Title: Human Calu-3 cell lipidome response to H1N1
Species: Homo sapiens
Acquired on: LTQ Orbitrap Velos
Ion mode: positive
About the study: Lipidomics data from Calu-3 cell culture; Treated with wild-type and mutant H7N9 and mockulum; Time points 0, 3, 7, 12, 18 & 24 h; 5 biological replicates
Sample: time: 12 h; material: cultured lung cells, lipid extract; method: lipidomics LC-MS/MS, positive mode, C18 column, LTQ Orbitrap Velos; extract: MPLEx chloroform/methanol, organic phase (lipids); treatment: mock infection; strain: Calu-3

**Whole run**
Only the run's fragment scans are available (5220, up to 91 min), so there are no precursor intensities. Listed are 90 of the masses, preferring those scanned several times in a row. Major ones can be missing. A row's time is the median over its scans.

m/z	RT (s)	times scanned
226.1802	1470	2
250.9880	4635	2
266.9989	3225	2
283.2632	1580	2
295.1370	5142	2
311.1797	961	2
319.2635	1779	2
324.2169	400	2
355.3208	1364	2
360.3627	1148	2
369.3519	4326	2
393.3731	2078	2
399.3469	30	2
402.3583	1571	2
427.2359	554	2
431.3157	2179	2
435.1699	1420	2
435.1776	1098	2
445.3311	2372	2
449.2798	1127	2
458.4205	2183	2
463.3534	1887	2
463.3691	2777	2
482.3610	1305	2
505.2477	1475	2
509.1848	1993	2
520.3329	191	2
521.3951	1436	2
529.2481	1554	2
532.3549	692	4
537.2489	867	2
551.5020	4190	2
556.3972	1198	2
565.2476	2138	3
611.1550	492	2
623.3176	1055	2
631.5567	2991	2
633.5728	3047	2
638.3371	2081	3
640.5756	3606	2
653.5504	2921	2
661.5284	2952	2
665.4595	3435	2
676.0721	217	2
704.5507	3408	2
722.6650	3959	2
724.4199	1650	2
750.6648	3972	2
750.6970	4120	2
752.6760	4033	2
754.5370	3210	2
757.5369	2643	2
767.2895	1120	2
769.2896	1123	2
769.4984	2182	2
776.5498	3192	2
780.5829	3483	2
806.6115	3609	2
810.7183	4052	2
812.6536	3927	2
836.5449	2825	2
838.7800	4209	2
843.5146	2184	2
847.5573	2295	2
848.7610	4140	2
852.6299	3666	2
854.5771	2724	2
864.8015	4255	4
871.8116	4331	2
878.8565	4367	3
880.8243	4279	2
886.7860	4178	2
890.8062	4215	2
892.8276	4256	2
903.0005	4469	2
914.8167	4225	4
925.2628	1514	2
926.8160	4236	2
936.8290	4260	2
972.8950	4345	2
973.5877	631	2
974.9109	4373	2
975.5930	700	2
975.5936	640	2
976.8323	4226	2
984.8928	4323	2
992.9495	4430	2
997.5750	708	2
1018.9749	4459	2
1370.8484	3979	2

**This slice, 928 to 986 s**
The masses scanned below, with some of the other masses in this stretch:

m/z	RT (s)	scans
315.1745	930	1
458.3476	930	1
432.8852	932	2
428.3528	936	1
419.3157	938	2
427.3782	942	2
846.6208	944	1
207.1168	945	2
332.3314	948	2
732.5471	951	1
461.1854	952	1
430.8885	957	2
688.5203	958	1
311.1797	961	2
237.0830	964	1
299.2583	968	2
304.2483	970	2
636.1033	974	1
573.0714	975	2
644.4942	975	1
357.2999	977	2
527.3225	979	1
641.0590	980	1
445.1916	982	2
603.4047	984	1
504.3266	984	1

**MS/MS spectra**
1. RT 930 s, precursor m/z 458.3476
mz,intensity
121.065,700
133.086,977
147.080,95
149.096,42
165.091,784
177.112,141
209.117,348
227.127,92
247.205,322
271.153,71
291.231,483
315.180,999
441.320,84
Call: Likely formula C25H44O6 ([M+NH4]+, ion C25H48NO6+).
Peak formulas, by exact mass:
- m/z 441.320 C25H45O6+
- m/z 315.180 C16H27O6+
- m/z 271.153 C14H23O5+
- m/z 247.205 C17H27O+
- m/z 227.127 C12H19O4+
- m/z 209.117 C12H17O3+
- m/z 165.091 C10H13O2+
- m/z 149.096 C10H13O+
- m/z 147.080 C10H11O+
- m/z 121.065 C8H9O+
Chance of each structure for C25H44O6 [M+NH4]+:
- 0.43 CCCCCCC(C)(C)c1ccc(OCCOCCOCCOCCOCCO)cc1
- 0.11 CCCCCCCCCc1ccc(OCCOCCOCCOCCOCCO)cc1
- 0.04 CCCCCC(C)(CC)c1ccc(OCCOCCOCCOCCOCCO)cc1
- 0.04 CCC(C)CCC(CC)c1ccc(OCCOCCOCCOCCOCCO)cc1
- 0.38 none of these

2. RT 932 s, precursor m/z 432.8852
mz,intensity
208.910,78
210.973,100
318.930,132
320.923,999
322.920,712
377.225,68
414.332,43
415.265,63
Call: Likely inorganic or metal-containing ion.

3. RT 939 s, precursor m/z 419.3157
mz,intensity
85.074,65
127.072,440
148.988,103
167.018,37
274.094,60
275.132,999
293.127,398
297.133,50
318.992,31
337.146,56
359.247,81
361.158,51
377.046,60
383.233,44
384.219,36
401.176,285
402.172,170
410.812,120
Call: Ion formula C26H43O4+; adduct and structure open. A better scan would help confirm this. Some main peaks are unassigned, so the spectrum may be mixed.

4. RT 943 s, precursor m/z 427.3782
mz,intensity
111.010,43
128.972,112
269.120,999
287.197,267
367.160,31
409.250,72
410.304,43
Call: Ion formula C26H51O4+; adduct and structure open. A better scan would help confirm this. Some main peaks are unassigned, so the spectrum may be mixed.

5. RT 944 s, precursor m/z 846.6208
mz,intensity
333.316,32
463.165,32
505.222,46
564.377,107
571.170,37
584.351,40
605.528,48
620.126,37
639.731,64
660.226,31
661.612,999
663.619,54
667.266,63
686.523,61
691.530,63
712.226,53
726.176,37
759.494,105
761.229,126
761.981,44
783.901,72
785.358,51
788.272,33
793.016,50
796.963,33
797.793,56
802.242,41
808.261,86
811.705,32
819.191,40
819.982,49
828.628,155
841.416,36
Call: [M+H]+ of PS 40:1, C46H88NO10P (rule-based lipid annotation).
Peak formulas, by exact mass:
- m/z 691.530 C38H76O8P+
- m/z 661.612 C43H81O4+
- m/z 605.528 C35H74O5P+

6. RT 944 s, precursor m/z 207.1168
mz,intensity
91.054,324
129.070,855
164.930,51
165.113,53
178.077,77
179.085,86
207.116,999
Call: Ion formula C16H15+; adduct and structure open.
Peak formulas, by exact mass:
- m/z 207.116 precursor
- m/z 179.085 C14H11+
- m/z 129.070 C10H9+
- m/z 91.054 C7H7+

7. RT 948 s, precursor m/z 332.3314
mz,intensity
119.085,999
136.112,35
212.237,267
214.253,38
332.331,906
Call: Ion formula C23H42N+; adduct and structure open.
Peak formulas, by exact mass:
- m/z 332.331 precursor
- m/z 212.237 C14H30N+
- m/z 119.085 C9H11+

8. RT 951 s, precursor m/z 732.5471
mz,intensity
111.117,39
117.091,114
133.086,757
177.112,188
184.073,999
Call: Small ions: 133.086 C6H13O3+, 117.091 C6H13O2+.

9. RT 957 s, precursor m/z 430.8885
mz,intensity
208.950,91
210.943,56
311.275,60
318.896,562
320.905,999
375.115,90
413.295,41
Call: Likely inorganic or metal-containing ion. A better scan would help confirm this.

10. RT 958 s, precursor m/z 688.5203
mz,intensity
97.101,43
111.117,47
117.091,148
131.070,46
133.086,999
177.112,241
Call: Tentatively CCCCCCCCCCCCOCCOCCOCCOCCOCCOCCOCCOCCOCCOCCOCCO or a related isomer (C34H70O12, [M+NH4]+).
Peak formulas, by exact mass:
- m/z 177.112 C8H17O4+
- m/z 133.086 C6H13O3+
- m/z 131.070 C6H11O3+
- m/z 117.091 C6H13O2+
- m/z 111.117 C8H15+
- m/z 97.101 C7H13+

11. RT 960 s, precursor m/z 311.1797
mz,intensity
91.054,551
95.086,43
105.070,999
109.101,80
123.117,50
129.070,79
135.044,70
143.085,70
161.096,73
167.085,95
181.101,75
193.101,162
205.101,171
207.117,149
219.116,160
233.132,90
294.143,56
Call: Ranked ion formulas (unconfirmed): C24H23+, score 0.74; C16H27N2O2S+, score 0.11. Assuming C24H23+: fragments: 233.132 C18H17+, 219.116 C17H15+, 207.117 C16H15+, 205.101 C16H13+, 193.101 C15H13+, 181.101 C14H13+, 167.085 C13H11+, 143.085 C11H11+, 129.070 C10H9+, 123.117 C9H15+, 109.101 C8H13+, 105.070 C8H9+, 95.086 C7H11+, 91.054 C7H7+.

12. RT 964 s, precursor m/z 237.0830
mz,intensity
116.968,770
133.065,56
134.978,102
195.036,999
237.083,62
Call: Likely inorganic or metal-containing ion.

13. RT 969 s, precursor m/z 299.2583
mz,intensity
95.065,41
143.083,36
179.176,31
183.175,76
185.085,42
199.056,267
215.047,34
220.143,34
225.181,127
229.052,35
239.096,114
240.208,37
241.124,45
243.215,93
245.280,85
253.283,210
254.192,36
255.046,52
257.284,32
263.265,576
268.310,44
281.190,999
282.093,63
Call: Ion formula probably C18H35O3+. Some main peaks are unassigned, so the spectrum may be mixed.

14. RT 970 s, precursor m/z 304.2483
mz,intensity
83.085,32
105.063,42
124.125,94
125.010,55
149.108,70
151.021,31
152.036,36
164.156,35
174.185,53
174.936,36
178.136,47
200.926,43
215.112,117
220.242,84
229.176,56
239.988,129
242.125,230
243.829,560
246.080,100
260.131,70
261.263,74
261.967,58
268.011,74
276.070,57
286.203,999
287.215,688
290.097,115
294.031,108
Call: Small ions: 174.185 C10H24NO+, 149.108 C9H13N2+.

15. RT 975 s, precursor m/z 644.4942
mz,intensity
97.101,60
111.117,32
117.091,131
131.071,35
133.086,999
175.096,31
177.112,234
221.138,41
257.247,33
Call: Tentatively CCCCCCCCCCCCOCCOCCOCCOCCOCCOCCOCCOCCOCCOCCO or a related isomer (C32H66O11, [M+NH4]+). Class: Organooxygen compounds.
Peak formulas, by exact mass:
- m/z 221.138 C10H21O5+
- m/z 177.112 C8H17O4+
- m/z 133.086 C6H13O3+
- m/z 117.091 C6H13O2+
- m/z 97.101 C7H13+

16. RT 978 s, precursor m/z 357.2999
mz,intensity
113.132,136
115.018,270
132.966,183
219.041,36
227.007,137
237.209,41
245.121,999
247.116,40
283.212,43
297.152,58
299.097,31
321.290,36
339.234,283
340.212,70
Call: Ion formula probably C21H41O4+. Some main peaks are unassigned, so the spectrum may be mixed.

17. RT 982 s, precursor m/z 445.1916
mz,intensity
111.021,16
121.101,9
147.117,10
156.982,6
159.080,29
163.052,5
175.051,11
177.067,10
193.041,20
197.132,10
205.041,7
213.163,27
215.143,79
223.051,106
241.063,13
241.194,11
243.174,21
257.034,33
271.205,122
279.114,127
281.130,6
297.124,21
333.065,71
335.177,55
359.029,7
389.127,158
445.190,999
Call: Mass differences fit C4H8 to 389.127. Small ions: 147.117 C11H15+, 121.101 C9H13+.

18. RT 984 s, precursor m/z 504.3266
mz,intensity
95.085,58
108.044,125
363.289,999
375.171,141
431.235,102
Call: Ion formula probably C29H47NO4P+. A better scan would help confirm this.

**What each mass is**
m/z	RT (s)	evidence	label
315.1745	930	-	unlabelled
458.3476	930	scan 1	probably C25H44O6 [M+NH4]+
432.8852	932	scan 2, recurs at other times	probably an inorganic or metal-containing ion (perhaps background, or a peak's tail)
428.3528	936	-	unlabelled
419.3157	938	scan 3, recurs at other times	probably C26H43O4+ (the spectrum may be mixed) (perhaps background, or a peak's tail)
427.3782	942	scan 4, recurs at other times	probably C26H51O4+ (the spectrum may be mixed) (perhaps background, or a peak's tail)
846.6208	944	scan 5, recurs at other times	PS 40:1, C46H88NO10P [M+H]+ (perhaps background, or a peak's tail)
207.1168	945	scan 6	C16H15+
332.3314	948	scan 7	C23H42N+
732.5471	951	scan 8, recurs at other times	unlabelled (perhaps background, or a peak's tail)
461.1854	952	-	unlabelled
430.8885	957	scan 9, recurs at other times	probably an inorganic or metal-containing ion (perhaps background, or a peak's tail)
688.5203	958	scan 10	tentatively CCCCCCCCCCCCOCCOCCOCCOCCOCCOCCOCCOCCOCCOCCOCCO or an isomer, C34H70O12 [M+NH4]+, usually a lab contaminant
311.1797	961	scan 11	unlabelled
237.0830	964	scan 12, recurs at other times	probably an inorganic or metal-containing ion (perhaps background, or a peak's tail)
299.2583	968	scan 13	tentatively C18H35O3+ (the spectrum may be mixed)
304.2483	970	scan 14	unlabelled
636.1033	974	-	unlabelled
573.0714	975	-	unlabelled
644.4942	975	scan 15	tentatively CCCCCCCCCCCCOCCOCCOCCOCCOCCOCCOCCOCCOCCOCCO or an isomer, C32H66O11 [M+NH4]+, usually a lab contaminant
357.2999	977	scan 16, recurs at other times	tentatively C21H41O4+ (the spectrum may be mixed) (perhaps background, or a peak's tail)
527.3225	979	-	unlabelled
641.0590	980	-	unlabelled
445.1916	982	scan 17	unlabelled
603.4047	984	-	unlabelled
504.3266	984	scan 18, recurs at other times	tentatively C29H47NO4P+ (perhaps background, or a peak's tail)